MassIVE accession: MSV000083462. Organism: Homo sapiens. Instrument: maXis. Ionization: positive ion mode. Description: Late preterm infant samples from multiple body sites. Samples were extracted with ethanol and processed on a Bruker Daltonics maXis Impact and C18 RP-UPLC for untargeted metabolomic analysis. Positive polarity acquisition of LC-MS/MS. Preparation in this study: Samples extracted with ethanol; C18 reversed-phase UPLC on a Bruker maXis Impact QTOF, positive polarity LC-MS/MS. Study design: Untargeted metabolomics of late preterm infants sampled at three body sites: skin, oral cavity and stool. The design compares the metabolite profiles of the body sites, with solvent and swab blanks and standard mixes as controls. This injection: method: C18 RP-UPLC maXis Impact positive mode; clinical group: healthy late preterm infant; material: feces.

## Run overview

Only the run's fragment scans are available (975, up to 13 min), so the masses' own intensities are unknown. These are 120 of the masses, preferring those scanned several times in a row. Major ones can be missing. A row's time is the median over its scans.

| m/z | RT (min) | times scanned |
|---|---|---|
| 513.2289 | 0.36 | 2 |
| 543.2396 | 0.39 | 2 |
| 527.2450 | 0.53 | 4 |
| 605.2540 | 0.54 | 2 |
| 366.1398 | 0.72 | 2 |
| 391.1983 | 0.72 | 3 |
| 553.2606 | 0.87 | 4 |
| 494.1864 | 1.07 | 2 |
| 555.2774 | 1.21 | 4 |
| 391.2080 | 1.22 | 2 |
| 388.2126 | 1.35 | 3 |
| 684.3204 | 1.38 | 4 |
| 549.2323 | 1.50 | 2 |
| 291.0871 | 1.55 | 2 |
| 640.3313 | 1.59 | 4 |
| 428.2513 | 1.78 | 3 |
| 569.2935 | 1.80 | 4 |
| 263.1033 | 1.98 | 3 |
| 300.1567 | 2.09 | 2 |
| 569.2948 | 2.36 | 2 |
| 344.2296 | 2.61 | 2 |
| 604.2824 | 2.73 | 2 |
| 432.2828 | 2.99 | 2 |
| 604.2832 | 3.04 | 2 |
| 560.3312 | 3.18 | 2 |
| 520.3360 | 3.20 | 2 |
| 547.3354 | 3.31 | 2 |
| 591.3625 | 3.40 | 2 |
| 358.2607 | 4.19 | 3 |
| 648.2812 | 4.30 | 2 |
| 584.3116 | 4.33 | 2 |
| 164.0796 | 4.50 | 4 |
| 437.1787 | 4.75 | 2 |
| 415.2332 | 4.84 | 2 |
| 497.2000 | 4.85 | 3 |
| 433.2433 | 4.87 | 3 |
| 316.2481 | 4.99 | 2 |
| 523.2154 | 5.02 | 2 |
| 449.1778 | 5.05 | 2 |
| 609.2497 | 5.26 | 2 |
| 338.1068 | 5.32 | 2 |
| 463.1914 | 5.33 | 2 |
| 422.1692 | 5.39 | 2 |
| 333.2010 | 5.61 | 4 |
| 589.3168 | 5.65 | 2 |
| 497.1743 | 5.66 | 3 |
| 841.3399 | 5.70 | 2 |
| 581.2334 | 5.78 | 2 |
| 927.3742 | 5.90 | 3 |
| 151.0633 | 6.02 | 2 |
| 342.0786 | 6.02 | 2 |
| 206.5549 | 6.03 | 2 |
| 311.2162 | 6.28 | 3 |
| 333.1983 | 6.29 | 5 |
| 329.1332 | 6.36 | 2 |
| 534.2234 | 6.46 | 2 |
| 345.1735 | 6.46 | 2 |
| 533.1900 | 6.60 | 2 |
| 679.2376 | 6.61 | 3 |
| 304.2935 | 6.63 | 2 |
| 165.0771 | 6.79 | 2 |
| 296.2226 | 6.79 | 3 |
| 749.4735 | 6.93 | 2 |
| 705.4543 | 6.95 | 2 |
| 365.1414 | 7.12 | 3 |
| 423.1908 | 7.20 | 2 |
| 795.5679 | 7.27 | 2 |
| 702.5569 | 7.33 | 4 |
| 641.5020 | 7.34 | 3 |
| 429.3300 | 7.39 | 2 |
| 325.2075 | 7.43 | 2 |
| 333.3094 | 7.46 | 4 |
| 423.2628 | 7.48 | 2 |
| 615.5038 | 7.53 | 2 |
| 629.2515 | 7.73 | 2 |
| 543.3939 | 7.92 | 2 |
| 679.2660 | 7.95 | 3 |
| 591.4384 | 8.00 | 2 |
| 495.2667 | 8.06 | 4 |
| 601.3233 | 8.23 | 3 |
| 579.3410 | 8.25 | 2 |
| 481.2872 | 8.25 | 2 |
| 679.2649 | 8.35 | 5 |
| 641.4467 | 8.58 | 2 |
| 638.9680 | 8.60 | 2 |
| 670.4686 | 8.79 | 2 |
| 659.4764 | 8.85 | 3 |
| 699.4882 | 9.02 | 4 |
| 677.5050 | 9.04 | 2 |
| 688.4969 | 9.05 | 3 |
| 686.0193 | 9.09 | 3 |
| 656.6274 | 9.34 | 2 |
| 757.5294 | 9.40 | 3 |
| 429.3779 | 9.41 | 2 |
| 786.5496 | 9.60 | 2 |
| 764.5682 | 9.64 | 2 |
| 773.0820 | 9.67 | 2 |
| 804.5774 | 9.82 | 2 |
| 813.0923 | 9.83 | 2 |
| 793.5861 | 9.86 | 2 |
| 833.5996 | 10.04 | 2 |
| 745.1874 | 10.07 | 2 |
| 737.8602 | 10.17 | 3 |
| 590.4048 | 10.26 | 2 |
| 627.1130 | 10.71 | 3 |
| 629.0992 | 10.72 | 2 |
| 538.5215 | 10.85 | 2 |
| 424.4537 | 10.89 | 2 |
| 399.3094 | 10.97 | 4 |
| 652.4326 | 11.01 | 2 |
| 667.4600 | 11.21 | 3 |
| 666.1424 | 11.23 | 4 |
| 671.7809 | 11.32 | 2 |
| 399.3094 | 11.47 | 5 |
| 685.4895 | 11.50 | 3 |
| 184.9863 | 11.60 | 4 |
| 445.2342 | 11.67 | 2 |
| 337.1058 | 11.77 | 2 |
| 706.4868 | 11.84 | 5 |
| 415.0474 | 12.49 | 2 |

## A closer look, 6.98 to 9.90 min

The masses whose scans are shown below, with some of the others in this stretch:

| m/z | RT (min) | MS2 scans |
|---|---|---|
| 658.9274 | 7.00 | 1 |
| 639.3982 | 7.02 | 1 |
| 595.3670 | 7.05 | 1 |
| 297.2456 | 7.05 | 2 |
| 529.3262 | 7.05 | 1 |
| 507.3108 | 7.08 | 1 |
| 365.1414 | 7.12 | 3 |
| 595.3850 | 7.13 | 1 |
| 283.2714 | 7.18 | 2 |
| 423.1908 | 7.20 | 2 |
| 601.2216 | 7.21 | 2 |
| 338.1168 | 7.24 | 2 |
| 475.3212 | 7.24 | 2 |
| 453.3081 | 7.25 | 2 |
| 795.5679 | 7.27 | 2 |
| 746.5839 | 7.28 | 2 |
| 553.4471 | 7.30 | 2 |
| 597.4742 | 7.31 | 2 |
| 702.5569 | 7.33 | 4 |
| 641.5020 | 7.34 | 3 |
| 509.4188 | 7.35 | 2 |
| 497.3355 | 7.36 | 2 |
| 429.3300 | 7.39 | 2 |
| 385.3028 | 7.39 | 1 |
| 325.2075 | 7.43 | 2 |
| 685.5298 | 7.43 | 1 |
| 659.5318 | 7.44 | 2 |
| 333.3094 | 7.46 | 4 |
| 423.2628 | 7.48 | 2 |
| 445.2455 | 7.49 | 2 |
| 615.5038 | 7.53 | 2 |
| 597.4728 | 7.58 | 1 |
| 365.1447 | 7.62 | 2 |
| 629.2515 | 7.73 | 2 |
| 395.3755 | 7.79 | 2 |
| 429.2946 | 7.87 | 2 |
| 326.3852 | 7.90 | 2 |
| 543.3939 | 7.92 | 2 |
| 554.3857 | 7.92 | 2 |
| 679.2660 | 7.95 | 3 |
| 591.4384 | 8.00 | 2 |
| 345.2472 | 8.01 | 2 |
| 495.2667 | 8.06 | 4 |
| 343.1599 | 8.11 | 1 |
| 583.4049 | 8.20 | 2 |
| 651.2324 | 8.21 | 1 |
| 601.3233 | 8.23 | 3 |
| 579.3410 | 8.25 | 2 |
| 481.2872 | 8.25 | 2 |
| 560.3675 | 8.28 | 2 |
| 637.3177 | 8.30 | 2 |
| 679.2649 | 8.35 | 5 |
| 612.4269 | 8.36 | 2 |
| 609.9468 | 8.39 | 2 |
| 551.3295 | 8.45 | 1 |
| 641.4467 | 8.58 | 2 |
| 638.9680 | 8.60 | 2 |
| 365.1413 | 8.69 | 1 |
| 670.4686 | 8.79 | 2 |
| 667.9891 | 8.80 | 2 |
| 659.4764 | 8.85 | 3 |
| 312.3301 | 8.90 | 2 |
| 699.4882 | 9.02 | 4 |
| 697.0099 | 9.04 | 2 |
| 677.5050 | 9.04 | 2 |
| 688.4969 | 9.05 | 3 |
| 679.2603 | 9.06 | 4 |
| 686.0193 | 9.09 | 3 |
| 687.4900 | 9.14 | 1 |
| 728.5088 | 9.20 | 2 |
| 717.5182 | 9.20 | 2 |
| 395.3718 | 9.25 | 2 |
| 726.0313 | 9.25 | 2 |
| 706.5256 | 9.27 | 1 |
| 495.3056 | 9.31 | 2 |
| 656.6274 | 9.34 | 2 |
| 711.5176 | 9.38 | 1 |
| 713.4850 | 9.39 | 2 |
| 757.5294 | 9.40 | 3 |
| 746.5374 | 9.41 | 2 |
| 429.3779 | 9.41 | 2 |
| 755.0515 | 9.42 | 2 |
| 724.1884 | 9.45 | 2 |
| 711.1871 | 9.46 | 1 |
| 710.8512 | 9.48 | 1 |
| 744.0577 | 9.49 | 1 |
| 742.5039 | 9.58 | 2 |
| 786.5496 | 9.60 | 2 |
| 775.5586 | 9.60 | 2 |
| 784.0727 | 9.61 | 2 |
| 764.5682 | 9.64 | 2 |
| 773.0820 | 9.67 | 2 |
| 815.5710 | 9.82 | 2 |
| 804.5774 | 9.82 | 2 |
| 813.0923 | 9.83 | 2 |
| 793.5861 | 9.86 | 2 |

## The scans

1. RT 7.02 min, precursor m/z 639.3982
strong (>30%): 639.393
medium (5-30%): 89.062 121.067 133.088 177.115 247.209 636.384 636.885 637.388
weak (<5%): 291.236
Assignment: No confident match or formula.

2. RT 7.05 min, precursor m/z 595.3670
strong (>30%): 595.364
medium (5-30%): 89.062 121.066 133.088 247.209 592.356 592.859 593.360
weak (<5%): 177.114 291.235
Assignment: Fragments with one fitting formula: 89.062 C4H9O2+. Often a marker: 89.062 (polyethylene glycol unit); isomers are possible.

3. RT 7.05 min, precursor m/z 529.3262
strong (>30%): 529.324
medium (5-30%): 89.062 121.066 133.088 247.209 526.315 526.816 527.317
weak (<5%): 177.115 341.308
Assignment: Ion formula probably C26H51NaO7P+. This ion alone may not settle the call.

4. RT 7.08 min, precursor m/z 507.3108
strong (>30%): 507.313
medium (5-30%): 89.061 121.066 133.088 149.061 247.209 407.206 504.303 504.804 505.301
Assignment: Fragments with one fitting formula: 89.061 C4H9O2+. Often a marker: 89.061 (polyethylene glycol unit); isomers are possible.

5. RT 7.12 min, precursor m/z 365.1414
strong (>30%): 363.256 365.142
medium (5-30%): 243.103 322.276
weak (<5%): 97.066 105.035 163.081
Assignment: Ion formula probably C20H22NaO5+. This scan alone may not settle the call.

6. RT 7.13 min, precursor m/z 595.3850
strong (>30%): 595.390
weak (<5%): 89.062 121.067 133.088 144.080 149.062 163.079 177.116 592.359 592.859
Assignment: Ion formula probably C31H56NaO9+. This ion alone may not settle the call.

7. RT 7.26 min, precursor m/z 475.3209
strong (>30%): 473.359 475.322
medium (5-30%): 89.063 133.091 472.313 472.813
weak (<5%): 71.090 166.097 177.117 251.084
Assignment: Ion formula probably C27H43N2O5+. The call may need more than this one scan. Some main peaks are unassigned, so the spectrum may be mixed.

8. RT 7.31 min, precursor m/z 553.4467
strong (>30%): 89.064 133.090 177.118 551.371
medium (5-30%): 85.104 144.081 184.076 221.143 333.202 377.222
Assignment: Ion formula probably C28H61N2O8+. This ion alone may not settle the call. Some main peaks are unassigned, so the spectrum may be mixed.

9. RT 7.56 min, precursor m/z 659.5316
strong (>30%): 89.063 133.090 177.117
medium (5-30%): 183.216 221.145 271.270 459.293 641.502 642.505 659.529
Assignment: Ion formula probably C39H72NaO6+. The call may need more than this one scan. Some main peaks are unassigned, so the spectrum may be mixed.

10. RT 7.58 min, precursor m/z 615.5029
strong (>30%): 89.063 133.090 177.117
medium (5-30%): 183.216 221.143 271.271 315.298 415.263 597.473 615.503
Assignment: Ion formula probably C37H68NaO5+. The call may need more than this one scan. Some main peaks are unassigned, so the spectrum may be mixed.

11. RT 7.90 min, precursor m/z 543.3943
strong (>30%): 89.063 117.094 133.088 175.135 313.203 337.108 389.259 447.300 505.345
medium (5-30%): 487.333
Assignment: Mass differences fit C4H8 to 487.333.

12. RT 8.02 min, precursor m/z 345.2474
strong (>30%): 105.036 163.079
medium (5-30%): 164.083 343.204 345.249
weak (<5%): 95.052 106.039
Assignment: Ion formula probably C22H33O3+. This scan alone may not settle the call. Some main peaks are unassigned, so the spectrum may be mixed.

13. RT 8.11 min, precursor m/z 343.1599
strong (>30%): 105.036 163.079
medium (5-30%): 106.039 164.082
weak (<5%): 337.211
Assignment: Tentative formulas, best first: C18H23N4OS+, score 0.37.

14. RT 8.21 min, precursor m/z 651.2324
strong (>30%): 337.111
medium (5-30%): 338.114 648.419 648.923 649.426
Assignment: Tentative formulas, best first: C31H39O15+, score 0.19.

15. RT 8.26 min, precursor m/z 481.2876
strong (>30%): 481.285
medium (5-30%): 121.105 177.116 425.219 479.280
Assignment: Ion formula probably C32H37N2O2+. This scan alone may not settle the call.

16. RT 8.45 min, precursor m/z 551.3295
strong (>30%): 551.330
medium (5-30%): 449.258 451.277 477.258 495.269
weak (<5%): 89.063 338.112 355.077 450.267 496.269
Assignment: Likely formula C33H43FN2O4 ([M+H]+, ion C33H44FN2O4+). This scan alone may not settle the call.
Ranked candidates for C33H43FN2O4 [M+H]+: Cc1nc2c(cc(C3CCC(C)(C)CC3)n2C)c(-c2cc(F)c3c(c2C)CCCO3)c1C(OC(C)(C)C)C(=O)O, p=0.27; not listed, p=0.73
Peak formulas, by exact mass: 495.269 = C29H36FN2O4+; 477.258 = C29H34FN2O3+; 450.267 = C28H36NO4+

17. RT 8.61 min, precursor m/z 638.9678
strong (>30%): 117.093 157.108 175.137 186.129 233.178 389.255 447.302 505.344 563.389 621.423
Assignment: Fragments with one fitting formula: 117.093 C6H13O2+.

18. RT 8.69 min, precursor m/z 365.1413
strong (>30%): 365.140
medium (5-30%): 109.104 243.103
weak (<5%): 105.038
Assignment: Ion formula probably C20H22NaO5+. This scan alone may not settle the call.

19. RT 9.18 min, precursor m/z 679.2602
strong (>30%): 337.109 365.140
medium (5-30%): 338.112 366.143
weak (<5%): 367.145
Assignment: Tentative formulas, best first: C31H44NaO15+, score 0.12.

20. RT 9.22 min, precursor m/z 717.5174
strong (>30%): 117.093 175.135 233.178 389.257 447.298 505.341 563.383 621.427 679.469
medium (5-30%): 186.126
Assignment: Fragments with one fitting formula: 117.093 C6H13O2+. Tentative formulas, best first: C40H69N4O7+, score 0.10.

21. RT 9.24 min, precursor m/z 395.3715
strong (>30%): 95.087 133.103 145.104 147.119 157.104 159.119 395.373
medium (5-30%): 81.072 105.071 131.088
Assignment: Likely formula C29H50O2 ([M+H-2H2O]+, ion C29H47+). Class: Steroids and steroid derivatives.
Peak formulas, by exact mass: 395.373 = precursor; 159.119 = C12H15+; 147.119 = C11H15+; 133.103 = C10H13+; 105.071 = C8H9+; 95.087 = C7H11+

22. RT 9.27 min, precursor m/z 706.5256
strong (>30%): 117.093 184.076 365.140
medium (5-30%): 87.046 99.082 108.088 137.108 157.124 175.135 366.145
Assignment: Fragments with one fitting formula: 157.124 C9H17O2+, 117.093 C6H13O2+, 99.082 C6H11O+, 87.046 C4H7O2+.

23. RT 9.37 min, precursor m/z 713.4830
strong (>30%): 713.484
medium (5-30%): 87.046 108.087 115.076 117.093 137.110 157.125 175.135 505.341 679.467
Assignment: Fragments with one fitting formula: 137.110 C8H13N2+, 117.093 C6H13O2+.

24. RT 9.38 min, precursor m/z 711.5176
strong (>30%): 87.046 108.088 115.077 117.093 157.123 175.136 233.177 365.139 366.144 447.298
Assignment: Fragments with one fitting formula: 115.077 C6H11O2+, 87.046 C4H7O2+.

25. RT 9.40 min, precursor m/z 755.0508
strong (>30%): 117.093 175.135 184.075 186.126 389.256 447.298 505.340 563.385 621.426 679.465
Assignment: Fragments with one fitting formula: 117.093 C6H13O2+.

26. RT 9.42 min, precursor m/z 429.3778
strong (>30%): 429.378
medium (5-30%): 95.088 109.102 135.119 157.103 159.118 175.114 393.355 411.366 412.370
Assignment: Tentatively CCC(CCC(C)C1CCC2C3C(=O)C=C4CC(O)CCC4(C)C3CCC12C)C(C)C or a related isomer (C29H48O2, [M+H]+). Class: Steroids and steroid derivatives.
Ranked candidates for C29H48O2 [M+H]+: CCC(CCC(C)C1CCC2C3C(=O)C=C4CC(O)CCC4(C)C3CCC12C)C(C)C, p=0.34; CCC(CCC(C)C1CCC2C3C(C=O)=C4CC(O)CCC4(C)C3CCC12C)C(C)C, p=0.08; Stigmastane-3,6-dione, CCC(CCC(C)C1CCC2C3CC(=O)C4CC(=O)CCC4(C)C3CCC12C)C(C)C, p=0.04; not listed, p=0.54
Peak formulas, by exact mass: 429.378 = precursor; 411.366 = C29H47O+; 393.355 = C29H45+; 159.118 = C12H15+; 157.103 = C12H13+; 135.119 = C10H15+; 109.102 = C8H13+

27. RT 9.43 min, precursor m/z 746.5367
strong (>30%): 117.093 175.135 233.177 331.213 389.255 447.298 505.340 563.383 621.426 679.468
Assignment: Fragments with one fitting formula: 117.093 C6H13O2+.

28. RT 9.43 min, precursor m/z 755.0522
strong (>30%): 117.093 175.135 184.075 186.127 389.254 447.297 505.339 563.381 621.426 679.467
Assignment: Fragments with one fitting formula: 117.093 C6H13O2+.

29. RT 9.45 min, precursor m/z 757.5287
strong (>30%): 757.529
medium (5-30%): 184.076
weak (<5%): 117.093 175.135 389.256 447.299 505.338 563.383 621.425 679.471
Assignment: Ion formula probably C42H75N2NaO6P+. This ion alone may not settle the call.
Peak formulas, by exact mass: 757.529 = precursor; 175.135 = C9H19O3+; 117.093 = C6H13O2+

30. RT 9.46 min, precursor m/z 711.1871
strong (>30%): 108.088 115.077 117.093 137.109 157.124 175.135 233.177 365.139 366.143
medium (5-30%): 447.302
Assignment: Fragments with one fitting formula: 137.109 C8H13N2+, 115.077 C6H11O2+.

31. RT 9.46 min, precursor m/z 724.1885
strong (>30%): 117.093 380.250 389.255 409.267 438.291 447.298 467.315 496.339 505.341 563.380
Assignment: Fragments with one fitting formula: 117.093 C6H13O2+.

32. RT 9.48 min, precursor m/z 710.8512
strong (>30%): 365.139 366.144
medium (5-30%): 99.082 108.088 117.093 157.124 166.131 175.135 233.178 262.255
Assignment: Fragments with one fitting formula: 99.082 C6H11O+.

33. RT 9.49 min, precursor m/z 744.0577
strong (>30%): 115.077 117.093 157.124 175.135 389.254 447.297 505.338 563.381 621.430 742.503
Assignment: Fragments with one fitting formula: 117.093 C6H13O2+, 115.077 C6H11O2+.

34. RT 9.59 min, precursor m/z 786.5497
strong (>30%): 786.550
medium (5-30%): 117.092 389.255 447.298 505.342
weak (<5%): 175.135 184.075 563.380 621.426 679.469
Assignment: A weak lead: PC O-36:6, C44H78NO7P, [M+Na]+. This ion alone may not settle the call.
Peak formulas, by exact mass: 786.550 = precursor; 175.135 = C9H19O3+; 117.092 = C6H13O2+

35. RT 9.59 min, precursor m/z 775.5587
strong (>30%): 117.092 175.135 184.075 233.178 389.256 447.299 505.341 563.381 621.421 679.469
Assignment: Not annotated.

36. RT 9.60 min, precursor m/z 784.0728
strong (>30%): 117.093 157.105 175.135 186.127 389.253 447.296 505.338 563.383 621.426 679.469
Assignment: Fragments with one fitting formula: 117.093 C6H13O2+.

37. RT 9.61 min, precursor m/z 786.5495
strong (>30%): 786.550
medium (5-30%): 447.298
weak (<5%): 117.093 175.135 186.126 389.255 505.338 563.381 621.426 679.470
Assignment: Ion formula probably C44H78NNaO7P+. This ion alone may not settle the call.
Peak formulas, by exact mass: 786.550 = precursor; 186.126 = C11H17NNa+; 175.135 = C9H19O3+; 117.093 = C6H13O2+

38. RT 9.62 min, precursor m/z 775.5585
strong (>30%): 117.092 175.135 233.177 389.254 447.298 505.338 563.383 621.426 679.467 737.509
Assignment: No confident match or formula.

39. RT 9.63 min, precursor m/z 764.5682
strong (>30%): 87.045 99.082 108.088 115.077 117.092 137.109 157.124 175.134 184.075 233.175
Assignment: Comes out with scan 34, and the two masses fit one molecule, C44H78NO7P, as [M+Na]+ there and [M+H]+ here. A weak lead: PC O-36:6, C44H78NO7P, [M+H]+. This scan alone may not settle the call.
Peak formulas, by exact mass: 233.175 = C12H25O4+; 184.075 = C5H15NO4P+; 175.134 = C9H19O3+; 157.124 = C9H17O2+; 117.092 = C6H13O2+; 115.077 = C6H11O2+; 99.082 = C6H11O+; 87.045 = C4H7O2+

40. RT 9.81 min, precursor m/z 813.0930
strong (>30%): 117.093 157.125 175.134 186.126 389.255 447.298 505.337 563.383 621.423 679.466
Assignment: Fragments with one fitting formula: 157.125 C9H17O2+, 117.093 C6H13O2+.

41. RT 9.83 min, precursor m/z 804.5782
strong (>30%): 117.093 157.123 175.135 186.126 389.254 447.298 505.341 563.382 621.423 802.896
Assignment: Fragments with one fitting formula: 117.093 C6H13O2+.

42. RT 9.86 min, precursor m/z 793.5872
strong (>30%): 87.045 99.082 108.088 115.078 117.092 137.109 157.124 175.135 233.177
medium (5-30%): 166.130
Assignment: Fragments with one fitting formula: 137.109 C8H13N2+, 87.045 C4H7O2+.

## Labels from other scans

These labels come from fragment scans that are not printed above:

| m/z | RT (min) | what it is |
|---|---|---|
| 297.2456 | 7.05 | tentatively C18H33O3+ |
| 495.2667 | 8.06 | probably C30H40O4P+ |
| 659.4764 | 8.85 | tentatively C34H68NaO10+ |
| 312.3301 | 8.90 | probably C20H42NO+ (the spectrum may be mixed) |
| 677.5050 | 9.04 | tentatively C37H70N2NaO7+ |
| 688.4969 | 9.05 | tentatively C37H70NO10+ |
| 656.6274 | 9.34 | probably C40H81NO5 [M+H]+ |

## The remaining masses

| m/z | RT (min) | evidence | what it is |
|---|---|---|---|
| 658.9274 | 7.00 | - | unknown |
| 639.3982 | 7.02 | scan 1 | unknown |
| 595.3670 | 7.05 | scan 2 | unknown |
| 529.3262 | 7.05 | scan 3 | tentatively C26H51NaO7P+ |
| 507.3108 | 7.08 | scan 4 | unknown |
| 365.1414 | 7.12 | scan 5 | tentatively C20H22NaO5+ |
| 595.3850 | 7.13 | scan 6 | tentatively C31H56NaO9+ |
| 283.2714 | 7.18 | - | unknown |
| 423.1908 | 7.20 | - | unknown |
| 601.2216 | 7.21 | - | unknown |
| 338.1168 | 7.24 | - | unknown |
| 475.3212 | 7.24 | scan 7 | tentatively C27H43N2O5+ (the spectrum may be mixed) |
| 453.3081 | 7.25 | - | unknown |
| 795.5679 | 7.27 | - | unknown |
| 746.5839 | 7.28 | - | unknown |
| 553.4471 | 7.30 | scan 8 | tentatively C28H61N2O8+ (the spectrum may be mixed) |
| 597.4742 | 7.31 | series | probably an ethoxylated polymer, in a series 44.026 Da apart in neutral mass |
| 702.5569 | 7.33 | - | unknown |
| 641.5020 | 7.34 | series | probably an ethoxylated polymer, in a series 44.026 Da apart in neutral mass |
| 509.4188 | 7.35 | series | probably an ethoxylated polymer, in a series 44.026 Da apart in neutral mass |
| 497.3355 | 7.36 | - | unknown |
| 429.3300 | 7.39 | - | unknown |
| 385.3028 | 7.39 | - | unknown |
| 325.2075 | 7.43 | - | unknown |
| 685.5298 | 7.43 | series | probably an ethoxylated polymer, in a series 44.026 Da apart in neutral mass |
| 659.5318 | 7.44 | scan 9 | tentatively C39H72NaO6+ (the spectrum may be mixed) |
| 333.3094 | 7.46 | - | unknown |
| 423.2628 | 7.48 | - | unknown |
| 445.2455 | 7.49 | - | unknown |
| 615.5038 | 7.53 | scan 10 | tentatively C37H68NaO5+ (the spectrum may be mixed) |
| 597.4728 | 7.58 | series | probably an ethoxylated polymer, in a series 44.026 Da apart in neutral mass |
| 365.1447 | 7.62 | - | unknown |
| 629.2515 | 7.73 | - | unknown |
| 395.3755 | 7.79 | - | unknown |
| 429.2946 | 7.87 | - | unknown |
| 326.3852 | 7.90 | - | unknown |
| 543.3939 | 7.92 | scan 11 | unknown |
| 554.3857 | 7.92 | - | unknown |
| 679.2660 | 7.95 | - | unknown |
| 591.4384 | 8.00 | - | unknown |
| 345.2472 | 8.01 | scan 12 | tentatively C22H33O3+ (the spectrum may be mixed) |
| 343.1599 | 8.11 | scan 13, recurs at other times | unknown (perhaps background, or a peak's tail) |
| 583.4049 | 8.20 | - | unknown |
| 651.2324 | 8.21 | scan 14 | unknown |
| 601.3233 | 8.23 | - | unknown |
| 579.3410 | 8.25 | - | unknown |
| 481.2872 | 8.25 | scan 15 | tentatively C32H37N2O2+ |
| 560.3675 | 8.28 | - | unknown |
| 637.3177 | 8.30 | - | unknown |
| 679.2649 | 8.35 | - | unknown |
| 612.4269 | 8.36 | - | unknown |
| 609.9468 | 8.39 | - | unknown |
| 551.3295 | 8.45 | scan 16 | probably C33H43FN2O4 [M+H]+ |
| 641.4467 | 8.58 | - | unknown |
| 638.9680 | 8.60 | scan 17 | unknown |
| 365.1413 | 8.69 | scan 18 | tentatively C20H22NaO5+ |
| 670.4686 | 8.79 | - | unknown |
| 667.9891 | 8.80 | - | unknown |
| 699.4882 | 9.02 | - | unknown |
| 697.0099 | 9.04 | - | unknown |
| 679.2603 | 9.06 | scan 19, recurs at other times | unknown (perhaps background, or a peak's tail) |
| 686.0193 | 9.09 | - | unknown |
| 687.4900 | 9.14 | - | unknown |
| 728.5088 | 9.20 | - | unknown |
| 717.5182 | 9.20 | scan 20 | unknown |
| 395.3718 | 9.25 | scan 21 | probably C29H50O2 [M+H-2H2O]+ |
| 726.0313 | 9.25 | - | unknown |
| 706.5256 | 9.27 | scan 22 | unknown |
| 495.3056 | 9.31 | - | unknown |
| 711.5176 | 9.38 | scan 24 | unknown |
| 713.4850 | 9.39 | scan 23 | unknown |
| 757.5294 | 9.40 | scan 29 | tentatively C42H75N2NaO6P+ |
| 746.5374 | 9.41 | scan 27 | unknown |
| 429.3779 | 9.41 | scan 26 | tentatively CCC(CCC(C)C1CCC2C3C(=O)C=C4CC(O)CCC4(C)C3CCC12C)C(C)C or an isomer, C29H48O2 [M+H]+ |
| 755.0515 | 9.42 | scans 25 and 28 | unknown |
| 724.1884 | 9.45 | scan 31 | unknown |
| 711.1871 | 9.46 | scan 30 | unknown |
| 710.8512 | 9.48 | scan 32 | unknown |
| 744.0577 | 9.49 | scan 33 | unknown |
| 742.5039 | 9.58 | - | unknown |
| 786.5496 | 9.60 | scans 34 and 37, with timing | probably [M+Na]+ of the molecule that gives 764.5682 (tentatively PC O-36:6) |
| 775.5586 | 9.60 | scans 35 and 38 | unknown |
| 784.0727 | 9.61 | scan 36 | unknown |
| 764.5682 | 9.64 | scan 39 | tentatively PC O-36:6, C44H78NO7P [M+H]+ |
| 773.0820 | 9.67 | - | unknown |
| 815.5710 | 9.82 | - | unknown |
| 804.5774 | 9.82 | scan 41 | unknown |
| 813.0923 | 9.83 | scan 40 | unknown |
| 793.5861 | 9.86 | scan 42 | unknown |

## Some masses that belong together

- At 9.64 min, 2 masses probably come from one molecule, tentatively PC O-36:6 (C44H78NO7P): 764.5682 [M+H]+ and 786.5496 [M+Na]+.